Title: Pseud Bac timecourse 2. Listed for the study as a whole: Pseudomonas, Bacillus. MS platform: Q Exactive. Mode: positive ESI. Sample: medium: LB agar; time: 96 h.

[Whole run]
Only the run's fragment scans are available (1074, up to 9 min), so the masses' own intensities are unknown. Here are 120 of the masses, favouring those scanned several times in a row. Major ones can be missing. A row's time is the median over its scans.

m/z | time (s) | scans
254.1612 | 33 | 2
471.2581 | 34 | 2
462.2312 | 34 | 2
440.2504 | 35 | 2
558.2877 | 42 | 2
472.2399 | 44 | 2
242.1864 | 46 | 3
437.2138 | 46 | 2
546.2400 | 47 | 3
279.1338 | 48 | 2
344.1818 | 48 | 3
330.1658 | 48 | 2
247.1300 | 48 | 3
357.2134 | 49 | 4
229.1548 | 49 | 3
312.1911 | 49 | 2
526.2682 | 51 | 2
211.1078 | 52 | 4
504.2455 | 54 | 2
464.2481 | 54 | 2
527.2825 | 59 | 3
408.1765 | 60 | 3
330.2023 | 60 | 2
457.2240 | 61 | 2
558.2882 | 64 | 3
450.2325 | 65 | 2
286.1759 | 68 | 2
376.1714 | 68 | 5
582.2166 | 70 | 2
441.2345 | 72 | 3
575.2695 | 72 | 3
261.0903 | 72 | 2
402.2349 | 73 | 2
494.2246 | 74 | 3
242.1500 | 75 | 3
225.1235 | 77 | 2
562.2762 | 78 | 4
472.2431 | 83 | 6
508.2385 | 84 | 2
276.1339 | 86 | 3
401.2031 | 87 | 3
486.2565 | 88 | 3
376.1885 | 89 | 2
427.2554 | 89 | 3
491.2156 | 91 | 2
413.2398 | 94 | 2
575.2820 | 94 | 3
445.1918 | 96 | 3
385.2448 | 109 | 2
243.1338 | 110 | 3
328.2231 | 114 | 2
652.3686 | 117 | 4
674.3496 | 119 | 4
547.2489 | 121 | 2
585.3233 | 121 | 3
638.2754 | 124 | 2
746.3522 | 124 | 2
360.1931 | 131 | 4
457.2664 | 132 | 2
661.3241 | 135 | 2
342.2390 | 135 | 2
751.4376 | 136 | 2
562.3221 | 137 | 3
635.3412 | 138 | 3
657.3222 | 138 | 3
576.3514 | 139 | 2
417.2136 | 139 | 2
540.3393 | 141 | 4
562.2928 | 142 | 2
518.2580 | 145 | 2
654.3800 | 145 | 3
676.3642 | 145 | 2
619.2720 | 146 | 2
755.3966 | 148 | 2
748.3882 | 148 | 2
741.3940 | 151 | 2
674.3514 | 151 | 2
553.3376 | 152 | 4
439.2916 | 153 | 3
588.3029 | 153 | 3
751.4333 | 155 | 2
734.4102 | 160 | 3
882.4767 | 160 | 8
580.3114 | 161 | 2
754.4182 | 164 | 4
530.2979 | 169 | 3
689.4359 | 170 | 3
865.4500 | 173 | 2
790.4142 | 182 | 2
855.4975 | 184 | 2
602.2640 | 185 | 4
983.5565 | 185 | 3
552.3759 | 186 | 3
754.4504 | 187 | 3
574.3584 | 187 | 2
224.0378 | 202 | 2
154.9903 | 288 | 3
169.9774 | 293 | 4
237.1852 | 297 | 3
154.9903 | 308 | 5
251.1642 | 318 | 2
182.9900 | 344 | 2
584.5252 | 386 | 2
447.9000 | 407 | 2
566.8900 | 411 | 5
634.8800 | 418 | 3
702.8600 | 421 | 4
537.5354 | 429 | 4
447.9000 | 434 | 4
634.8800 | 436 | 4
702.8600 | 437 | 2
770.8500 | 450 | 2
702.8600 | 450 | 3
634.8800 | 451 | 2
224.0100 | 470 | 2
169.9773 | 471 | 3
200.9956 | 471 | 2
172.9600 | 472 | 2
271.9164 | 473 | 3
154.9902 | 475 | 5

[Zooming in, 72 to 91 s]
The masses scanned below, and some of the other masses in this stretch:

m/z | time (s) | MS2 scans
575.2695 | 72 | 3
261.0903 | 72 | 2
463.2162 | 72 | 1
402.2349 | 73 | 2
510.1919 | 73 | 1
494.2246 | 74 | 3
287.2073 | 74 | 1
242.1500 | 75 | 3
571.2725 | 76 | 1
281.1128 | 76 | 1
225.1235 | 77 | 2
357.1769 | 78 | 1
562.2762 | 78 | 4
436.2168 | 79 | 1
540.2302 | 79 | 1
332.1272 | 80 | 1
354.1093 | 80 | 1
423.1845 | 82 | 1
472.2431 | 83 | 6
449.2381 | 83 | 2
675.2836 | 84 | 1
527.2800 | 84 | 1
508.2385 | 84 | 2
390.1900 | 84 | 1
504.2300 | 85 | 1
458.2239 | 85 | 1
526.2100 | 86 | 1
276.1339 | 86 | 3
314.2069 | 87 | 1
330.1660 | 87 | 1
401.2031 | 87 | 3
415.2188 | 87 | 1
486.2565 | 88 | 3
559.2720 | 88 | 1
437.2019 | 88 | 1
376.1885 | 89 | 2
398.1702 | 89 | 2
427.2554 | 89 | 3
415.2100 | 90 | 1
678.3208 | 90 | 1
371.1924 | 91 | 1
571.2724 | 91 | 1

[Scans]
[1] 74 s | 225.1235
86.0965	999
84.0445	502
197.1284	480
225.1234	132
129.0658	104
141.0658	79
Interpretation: The ion is C11H17N2O3+. Confidence 1.00. Likely class: Carboxylic acids and derivatives.
Peak formulas, by exact mass: 225.1234 = C11H17N2O3+ (precursor); 197.1284 = C10H17N2O2+ (CO lost); 141.0658 = C6H9N2O2+ (C5H8O lost); 129.0658 = C5H9N2O2+ (C6H8O lost); 86.0965 = C5H12N+ (C6H5NO3 lost); 84.0445 = C4H6NO+ (C7H11NO2 lost)

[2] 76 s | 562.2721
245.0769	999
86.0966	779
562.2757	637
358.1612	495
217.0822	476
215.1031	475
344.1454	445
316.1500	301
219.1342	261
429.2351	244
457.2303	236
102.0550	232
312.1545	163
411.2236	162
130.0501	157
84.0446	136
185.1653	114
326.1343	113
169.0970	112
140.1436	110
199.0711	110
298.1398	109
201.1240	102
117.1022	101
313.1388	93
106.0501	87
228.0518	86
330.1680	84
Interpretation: By mass alone: 140.1436 C9H18N+, 130.0501 C5H8NO3+, 117.1022 C5H13N2O+, 106.0501 C3H8NO3+, 102.0550 C4H8NO2+, 86.0966 C5H12N+, 84.0446 C4H6NO+. No formula scored well. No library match.

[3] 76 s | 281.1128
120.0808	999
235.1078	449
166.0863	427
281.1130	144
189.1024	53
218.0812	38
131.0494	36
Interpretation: C13H16N2O5, [M+H]+: Asp-Phe or an isomer (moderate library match). NC(CC(=O)O)C(=O)NC(Cc1ccccc1)C(=O)O. (Organic acids and derivatives > Carboxylic acids and derivatives).
Peak formulas, by exact mass: 281.1130 = C13H17N2O5+ (precursor); 235.1078 = C12H15N2O3+ (CH2O2 lost); 166.0863 = C9H12NO2+ (C4H5NO3 lost); 131.0494 = C9H7O+ (C4H10N2O4 lost); 120.0808 = C8H10N+ (C5H7NO5 lost)

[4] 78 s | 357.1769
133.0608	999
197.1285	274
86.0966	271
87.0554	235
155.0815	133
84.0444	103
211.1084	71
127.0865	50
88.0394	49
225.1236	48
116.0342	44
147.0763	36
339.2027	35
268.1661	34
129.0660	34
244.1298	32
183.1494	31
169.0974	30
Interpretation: Ion C15H25N4O6+, likely [M+H]+ of C15H24N4O6; structure open. Confidence 0.86.
Possible structures for C15H24N4O6 [M+H]+ (probability): CC(C)CC(NC(=O)C1CCC(=O)N1)C(=O)NC(CC(N)=O)C(=O)O (in silico) 0.06; CCC(C)C(NC(=O)C1CCC(=O)N1)C(=O)NC(CC(N)=O)C(=O)O (in silico) 0.05; not listed 0.89
Peak formulas, by exact mass: 225.1236 = C11H17N2O3+ (C4H8N2O3 lost); 211.1084 = C10H15N2O3+ (C5H10N2O3 lost); 197.1285 = C10H17N2O2+ (C5H8N2O4 lost); 155.0815 = C7H11N2O2+; 133.0608 = C4H9N2O3+; 127.0865 = C6H11N2O+; 116.0342 = C4H6NO3+; 88.0394 = C3H6NO2+; 87.0554 = C3H7N2O+; 86.0966 = C5H12N+; 84.0444 = C4H6NO+

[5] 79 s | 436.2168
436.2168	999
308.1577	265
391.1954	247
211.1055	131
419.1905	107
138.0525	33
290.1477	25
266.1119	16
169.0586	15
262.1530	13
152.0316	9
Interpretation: Ion C18H31N5NaO6+, likely [M+Na]+ of C18H31N5O6; structure open. Confidence 1.00. Likely class: Polypeptides.
Possible structures for C18H31N5O6 [M+Na]+ (probability): CC(C)CC(N)C(=O)NCC(=O)N1CCCC1C(=O)NC(CCC(N)=O)C(=O)O (in silico) 0.07; CCC(C)C(N)C(=O)NCC(=O)N1CCCC1C(=O)NC(CCC(N)=O)C(=O)O (in silico) 0.03; not listed 0.90
Peak formulas, by exact mass: 436.2168 = C18H31N5NaO6+ (precursor); 419.1905 = C18H28N4NaO6+ (NH3 lost); 391.1954 = C17H28N4NaO5+ (CH3NO lost); 290.1477 = C13H21N3NaO3+ (C5H10N2O3 lost); 266.1119 = C10H17N3NaO4+ (C8H14N2O2 lost); 262.1530 = C12H21N3NaO2+ (C6H10N2O4 lost); 211.1055 = C8H16N2NaO3+; 169.0586 = C5H10N2NaO3+; 138.0525 = C5H9NNaO2+

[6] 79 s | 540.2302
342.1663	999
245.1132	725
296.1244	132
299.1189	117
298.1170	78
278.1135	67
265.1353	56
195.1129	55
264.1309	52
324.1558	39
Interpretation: Ion C23H34N5O10+, likely [M+H]+ of C23H33N5O10; structure open. Confidence 0.97.
Possible structures for C23H33N5O10 [M+H]+ (probability): O=C(O)CCC(NC(=O)C1CCCN1C(=O)C1CCCN1C(=O)C(CO)NC(=O)C1CCC(=O)N1)C(=O)O (in silico) 0.12; not listed 0.88
Peak formulas, by exact mass: 342.1663 = C15H24N3O6+ (C8H10N2O4 lost); 296.1244 = C13H18N3O5+; 278.1135 = C13H16N3O4+; 264.1309 = C8H18N5O5+; 245.1132 = C10H17N2O5+; 195.1129 = C10H15N2O2+

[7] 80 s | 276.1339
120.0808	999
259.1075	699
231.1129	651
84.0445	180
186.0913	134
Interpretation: The ion is C14H18N3O3+. Confidence 1.00.
Peak formulas, by exact mass: 259.1075 = C14H15N2O3+ (NH3 lost); 231.1129 = C13H15N2O2+ (CH3NO lost); 186.0913 = C12H12NO+ (C2H6N2O2 lost); 120.0808 = C8H10N+ (C6H8N2O3 lost); 84.0445 = C4H6NO+ (C10H12N2O2 lost)

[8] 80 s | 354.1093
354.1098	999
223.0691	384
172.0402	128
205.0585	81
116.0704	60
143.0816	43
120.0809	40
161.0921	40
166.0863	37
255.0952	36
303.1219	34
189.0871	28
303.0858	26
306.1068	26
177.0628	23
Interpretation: Ion C13H21N3NaO5S+, likely [M+Na]+ of C13H21N3O5S; structure open. Confidence 0.98.
Possible structures for C13H21N3O5S [M+Na]+ (probability): CSCCC(NC(=O)C(C)NC(=O)C1CCC(=O)N1)C(=O)O (in silico) 0.19; not listed 0.81
Peak formulas, by exact mass: 354.1098 = C13H21N3NaO5S+ (precursor); 306.1068 = C12H17N3NaO5+ (CH4S lost); 255.0952 = C9H16N2NaO5+ (C4H5NS lost); 223.0691 = C8H12N2NaO4+ (C5H9NOS lost); 205.0585 = C8H10N2NaO3+ (C5H11NO2S lost); 189.0871 = C7H13N2O4+ (C6H8NNaOS lost); 177.0628 = C7H10N2NaO2+ (C6H11NO3S lost); 166.0863 = C9H12NO2+ (C4H9N2NaO3S lost); 161.0921 = C6H13N2O3+ (C7H8NNaO2S lost); 143.0816 = C6H11N2O2+; 120.0809 = C8H10N+; 116.0704 = C5H10NO2+

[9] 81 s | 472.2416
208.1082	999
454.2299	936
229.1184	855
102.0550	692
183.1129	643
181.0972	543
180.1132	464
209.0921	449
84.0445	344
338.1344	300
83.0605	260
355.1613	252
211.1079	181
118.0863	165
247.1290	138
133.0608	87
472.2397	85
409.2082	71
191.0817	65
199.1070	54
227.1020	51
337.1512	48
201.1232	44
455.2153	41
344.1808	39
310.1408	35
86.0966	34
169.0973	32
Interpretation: Ion C20H34N5O8+, likely [M+H]+ of C20H33N5O8; structure open. Confidence 0.72.
Possible structures for C20H33N5O8 [M+H]+ (probability): CC(C)C(NC(=O)C(CCC(=O)O)NC(=O)C1CCCN1C(=O)C(N)CCC(N)=O)C(=O)O (in silico) 0.13; CC(C)C(NC(=O)C(CCC(=O)O)NC(=O)C(CCC(N)=O)NC(=O)C1CCCN1)C(=O)O (in silico) 0.03; not listed 0.84
Peak formulas, by exact mass: 472.2397 = C20H34N5O8+ (precursor); 455.2153 = C20H31N4O8+ (NH3 lost); 454.2299 = C20H32N5O7+ (H2O lost); 409.2082 = C19H29N4O6+ (CH5NO2 lost); 355.1613 = C15H23N4O6+ (C5H11NO2 lost); 338.1344 = C15H20N3O6+ (C5H14N2O2 lost); 337.1512 = C15H21N4O5+ (C5H13NO3 lost); 247.1290 = C10H19N2O5+; 229.1184 = C10H17N2O4+; 227.1020 = C10H15N2O4+; 211.1079 = C10H15N2O3+; 209.0921 = C10H13N2O3+; 208.1082 = C10H14N3O2+; 201.1232 = C9H17N2O3+; 199.1070 = C9H15N2O3+; 191.0817 = C10H11N2O2+; 183.1129 = C9H15N2O2+; 181.0972 = C9H13N2O2+; 180.1132 = C9H14N3O+; 133.0608 = C4H9N2O3+; 118.0863 = C5H12NO2+; 102.0550 = C4H8NO2+; 84.0445 = C4H6NO+; 83.0605 = C4H7N2+

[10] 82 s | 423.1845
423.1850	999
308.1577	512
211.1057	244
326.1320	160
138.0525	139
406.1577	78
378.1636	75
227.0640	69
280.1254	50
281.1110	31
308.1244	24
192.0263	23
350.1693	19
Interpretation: Ion C17H28N4NaO7+, likely [M+Na]+ of C17H28N4O7; structure open. Confidence 0.99.
Possible structures for C17H28N4O7 [M+Na]+ (probability): CC(NC(=O)CC(N)C(=O)O)C(=O)NC(C(=O)N1CCCC1C(=O)O)C(C)C (in silico) 0.16; CC(NC(=O)C(N)CC(=O)O)C(=O)NC(C(=O)N1CCCC1C(=O)O)C(C)C (in silico) 0.05; not listed 0.79
Peak formulas, by exact mass: 423.1850 = C17H28N4NaO7+ (precursor); 406.1577 = C17H25N3NaO7+ (NH3 lost); 378.1636 = C16H25N3NaO6+ (CH3NO lost); 326.1320 = C12H21N3NaO6+ (C5H7NO lost); 308.1577 = C13H23N3NaO4+ (C4H5NO3 lost); 308.1244 = C14H18N3O5+; 281.1110 = C11H18N2NaO5+ (C6H10N2O2 lost); 227.0640 = C7H12N2NaO5+ (C10H16N2O2 lost); 211.1057 = C8H16N2NaO3+; 192.0263 = C7H7NNaO4+; 138.0525 = C5H9NNaO2+

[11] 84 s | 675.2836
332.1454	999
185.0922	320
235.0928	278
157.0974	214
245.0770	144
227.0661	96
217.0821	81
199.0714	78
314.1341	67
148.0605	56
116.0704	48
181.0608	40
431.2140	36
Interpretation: Ion C27H43N6O14+, likely [M+H]+ of C27H42N6O14; structure open. Confidence 0.98. Likely class: Polypeptides.
Peak formulas, by exact mass: 332.1454 = C13H22N3O7+; 314.1341 = C13H20N3O6+; 245.0770 = C9H13N2O6+; 227.0661 = C9H11N2O5+; 217.0821 = C8H13N2O5+; 199.0714 = C8H11N2O4+; 185.0922 = C8H13N2O3+; 181.0608 = C8H9N2O3+; 157.0974 = C7H13N2O2+; 148.0605 = C5H10NO4+; 116.0704 = C5H10NO2+

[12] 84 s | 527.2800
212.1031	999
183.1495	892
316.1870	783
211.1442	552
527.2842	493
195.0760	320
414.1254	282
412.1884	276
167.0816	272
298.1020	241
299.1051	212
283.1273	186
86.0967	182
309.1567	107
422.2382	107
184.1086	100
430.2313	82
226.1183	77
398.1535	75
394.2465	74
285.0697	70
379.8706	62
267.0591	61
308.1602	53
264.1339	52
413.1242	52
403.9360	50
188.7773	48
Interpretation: By mass alone: 167.0816 C8H11N2O2+, 86.0967 C5H12N+. No formula scored well. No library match.

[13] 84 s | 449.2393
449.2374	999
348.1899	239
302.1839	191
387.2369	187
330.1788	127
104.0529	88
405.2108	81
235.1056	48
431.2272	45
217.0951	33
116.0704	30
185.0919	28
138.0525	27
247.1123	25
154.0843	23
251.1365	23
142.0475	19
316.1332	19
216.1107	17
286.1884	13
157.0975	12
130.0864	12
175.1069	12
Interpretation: Ion C20H34N4NaO6+, likely [M+Na]+ of C20H34N4O6; structure open. Confidence 0.98.
Peak formulas, by exact mass: 449.2374 = C20H34N4NaO6+ (precursor); 431.2272 = C20H32N4NaO5+ (H2O lost); 405.2108 = C18H30N4NaO5+ (C2H4O lost); 387.2369 = C19H32N4NaO3+ (CH2O3 lost); 348.1899 = C16H27N3NaO4+ (C4H7NO2 lost); 330.1788 = C16H25N3NaO3+ (C4H9NO3 lost); 302.1839 = C15H25N3NaO2+ (C5H9NO4 lost); 286.1884 = C15H25N3NaO+ (C5H9NO5 lost); 251.1365 = C11H20N2NaO3+ (C9H14N2O3 lost); 247.1123 = C18H15O+; 235.1056 = C10H16N2NaO3+; 217.0951 = C10H14N2NaO2+; 216.1107 = C10H15N3NaO+; 185.0919 = C8H13N2O3+; 175.1069 = C7H15N2O3+; 157.0975 = C7H13N2O2+; 154.0843 = C6H13NNaO2+; 142.0475 = C4H9NNaO3+; 138.0525 = C5H9NNaO2+; 130.0864 = C6H12NO2+; 116.0704 = C5H10NO2+

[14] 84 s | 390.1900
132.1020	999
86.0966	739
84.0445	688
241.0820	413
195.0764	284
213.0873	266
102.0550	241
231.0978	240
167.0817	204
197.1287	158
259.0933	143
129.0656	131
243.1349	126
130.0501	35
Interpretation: By mass alone: 167.0817 C8H11N2O2+, 132.1020 C6H14NO2+, 129.0656 C5H9N2O2+, 102.0550 C4H8NO2+, 86.0966 C5H12N+, 84.0445 C4H6NO+. No formula scored well. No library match.

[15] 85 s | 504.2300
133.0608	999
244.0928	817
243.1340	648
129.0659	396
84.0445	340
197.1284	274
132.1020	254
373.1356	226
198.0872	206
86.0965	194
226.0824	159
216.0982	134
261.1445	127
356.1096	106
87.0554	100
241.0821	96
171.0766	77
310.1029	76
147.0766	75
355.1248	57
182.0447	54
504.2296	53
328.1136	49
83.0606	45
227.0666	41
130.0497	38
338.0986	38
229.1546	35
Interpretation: Ion C20H34N5O10+, likely [M+H]+ of C20H33N5O10; structure open. Confidence 1.00.
Peak formulas, by exact mass: 504.2296 = C20H34N5O10+ (precursor); 373.1356 = C14H21N4O8+ (C6H13NO2 lost); 356.1096 = C14H18N3O8+ (C6H16N2O2 lost); 355.1248 = C14H19N4O7+ (C6H15NO3 lost); 328.1136 = C13H18N3O7+ (C7H16N2O3 lost); 310.1029 = C13H16N3O6+ (C7H18N2O4 lost); 261.1445 = C11H21N2O5+; 244.0928 = C9H14N3O5+; 243.1340 = C11H19N2O4+; 241.0821 = C10H13N2O5+; 227.0666 = C9H11N2O5+; 226.0824 = C9H12N3O4+; 216.0982 = C8H14N3O4+; 198.0872 = C8H12N3O3+; 197.1284 = C10H17N2O2+; 182.0447 = C8H8NO4+; 171.0766 = C7H11N2O3+; 147.0766 = C5H11N2O3+; 133.0608 = C4H9N2O3+; 132.1020 = C6H14NO2+; 129.0659 = C5H9N2O2+; 87.0554 = C3H7N2O+; 86.0965 = C5H12N+; 84.0445 = C4H6NO+; 83.0606 = C4H7N2+

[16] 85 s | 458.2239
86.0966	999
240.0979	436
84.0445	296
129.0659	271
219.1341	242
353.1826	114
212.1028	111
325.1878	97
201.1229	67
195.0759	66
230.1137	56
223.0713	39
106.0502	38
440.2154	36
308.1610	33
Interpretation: By mass alone: 129.0659 C5H9N2O2+, 86.0966 C5H12N+, 84.0445 C4H6NO+. Candidate ion formulas, none certain: C19H32N5O8+, score 0.22. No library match.

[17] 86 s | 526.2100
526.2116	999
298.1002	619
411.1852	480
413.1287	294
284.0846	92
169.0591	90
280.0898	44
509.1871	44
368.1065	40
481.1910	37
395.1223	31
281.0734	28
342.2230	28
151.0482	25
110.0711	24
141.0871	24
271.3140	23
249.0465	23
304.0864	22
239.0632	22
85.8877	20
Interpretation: Comes out with scan 15, and together they fit one molecule, C20H33N5O10, as [M+H]+ there and [M+Na]+ here. So this ion is probably C20H33N5NaO10+.
Peak formulas, by exact mass: 526.2116 = C20H33N5NaO10+ (precursor); 509.1871 = C20H30N4NaO10+ (NH3 lost); 481.1910 = C19H30N4NaO9+ (CH3NO lost); 411.1852 = C16H28N4NaO7+ (C4H5NO3 lost); 169.0591 = C5H10N2NaO3+; 151.0482 = C5H8N2NaO2+

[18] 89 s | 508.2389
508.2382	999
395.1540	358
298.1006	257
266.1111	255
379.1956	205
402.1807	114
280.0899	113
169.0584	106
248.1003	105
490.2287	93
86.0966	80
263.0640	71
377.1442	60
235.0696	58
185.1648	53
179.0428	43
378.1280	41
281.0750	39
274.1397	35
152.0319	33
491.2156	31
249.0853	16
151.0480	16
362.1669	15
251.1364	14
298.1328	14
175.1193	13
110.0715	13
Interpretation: Ion C21H35N5NaO8+, likely [M+Na]+ of C21H35N5O8; structure open. Confidence 0.94.
Peak formulas, by exact mass: 508.2382 = C21H35N5NaO8+ (precursor); 490.2287 = C21H33N5NaO7+ (H2O lost); 395.1540 = C15H24N4NaO7+ (C6H11NO lost); 379.1956 = C16H28N4NaO5+ (C5H7NO3 lost); 378.1280 = C15H21N3NaO7+ (C6H14N2O lost); 377.1442 = C15H22N4NaO6+ (C6H13NO2 lost); 362.1669 = C13H24N5O7+ (C8H11NaO lost); 281.0750 = C10H14N2NaO6+; 274.1397 = C11H20N3O5+; 266.1111 = C10H17N3NaO4+; 263.0640 = C10H12N2NaO5+; 249.0853 = C10H14N2NaO4+; 248.1003 = C10H15N3NaO3+; 235.0696 = C9H12N2NaO4+; 185.1648 = C10H21N2O+; 179.0428 = C6H8N2NaO3+; 169.0584 = C5H10N2NaO3+; 152.0319 = C5H7NNaO3+; 151.0480 = C5H8N2NaO2+; 86.0966 = C5H12N+

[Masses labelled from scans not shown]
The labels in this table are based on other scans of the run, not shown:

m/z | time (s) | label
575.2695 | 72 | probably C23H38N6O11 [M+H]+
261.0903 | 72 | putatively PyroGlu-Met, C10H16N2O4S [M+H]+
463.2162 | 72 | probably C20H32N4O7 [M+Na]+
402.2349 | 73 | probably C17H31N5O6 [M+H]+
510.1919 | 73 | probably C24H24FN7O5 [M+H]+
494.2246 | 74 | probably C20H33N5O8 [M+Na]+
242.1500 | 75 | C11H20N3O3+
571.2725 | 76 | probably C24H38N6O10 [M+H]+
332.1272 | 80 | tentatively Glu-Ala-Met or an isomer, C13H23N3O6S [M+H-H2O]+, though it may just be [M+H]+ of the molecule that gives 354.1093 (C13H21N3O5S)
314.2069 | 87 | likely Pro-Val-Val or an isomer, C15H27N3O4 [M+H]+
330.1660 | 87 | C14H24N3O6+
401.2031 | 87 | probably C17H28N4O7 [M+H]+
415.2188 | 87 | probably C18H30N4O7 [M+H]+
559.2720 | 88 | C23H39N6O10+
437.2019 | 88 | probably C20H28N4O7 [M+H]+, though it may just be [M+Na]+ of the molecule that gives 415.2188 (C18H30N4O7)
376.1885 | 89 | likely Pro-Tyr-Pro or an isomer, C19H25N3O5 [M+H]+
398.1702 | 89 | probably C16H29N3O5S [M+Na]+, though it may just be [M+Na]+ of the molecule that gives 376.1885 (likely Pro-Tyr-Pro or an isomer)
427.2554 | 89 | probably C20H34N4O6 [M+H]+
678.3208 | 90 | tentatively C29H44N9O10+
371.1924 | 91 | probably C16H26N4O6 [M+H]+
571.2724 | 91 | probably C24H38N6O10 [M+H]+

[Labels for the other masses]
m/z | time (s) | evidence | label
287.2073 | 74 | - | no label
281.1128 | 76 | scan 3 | tentatively Asp-Phe or an isomer, C13H16N2O5 [M+H]+
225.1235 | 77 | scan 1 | C11H17N2O3+
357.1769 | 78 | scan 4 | probably C15H24N4O6 [M+H]+
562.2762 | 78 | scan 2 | no label
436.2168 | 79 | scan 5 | probably C18H31N5O6 [M+Na]+
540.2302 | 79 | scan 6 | probably C23H33N5O10 [M+H]+
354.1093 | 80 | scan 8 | probably C13H21N3O5S [M+Na]+
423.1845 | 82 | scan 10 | probably C17H28N4O7 [M+Na]+
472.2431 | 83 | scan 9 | probably C20H33N5O8 [M+H]+
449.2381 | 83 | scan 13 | probably C20H34N4O6 [M+Na]+
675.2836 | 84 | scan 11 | probably C27H42N6O14 [M+H]+
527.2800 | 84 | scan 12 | no label
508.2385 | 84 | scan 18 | probably C21H35N5O8 [M+Na]+
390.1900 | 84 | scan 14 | no label
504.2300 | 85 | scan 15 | probably C20H33N5O10 [M+H]+
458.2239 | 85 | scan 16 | no label
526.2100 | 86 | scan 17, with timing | probably [M+Na]+ of the molecule that gives 504.2300 (C20H33N5O10)
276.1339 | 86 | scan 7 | C14H18N3O3+
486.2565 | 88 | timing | probably [M+H]+ of the molecule that gives 508.2385 (C21H35N5O8)
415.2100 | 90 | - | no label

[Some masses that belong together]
- At 84 s, 2 masses probably come from one molecule, C21H35N5O8: 508.2385 [M+Na]+ and 486.2565 [M+H]+.
- At 85 s, 2 masses probably come from one molecule, C20H33N5O10: 504.2300 [M+H]+ and 526.2100 [M+Na]+.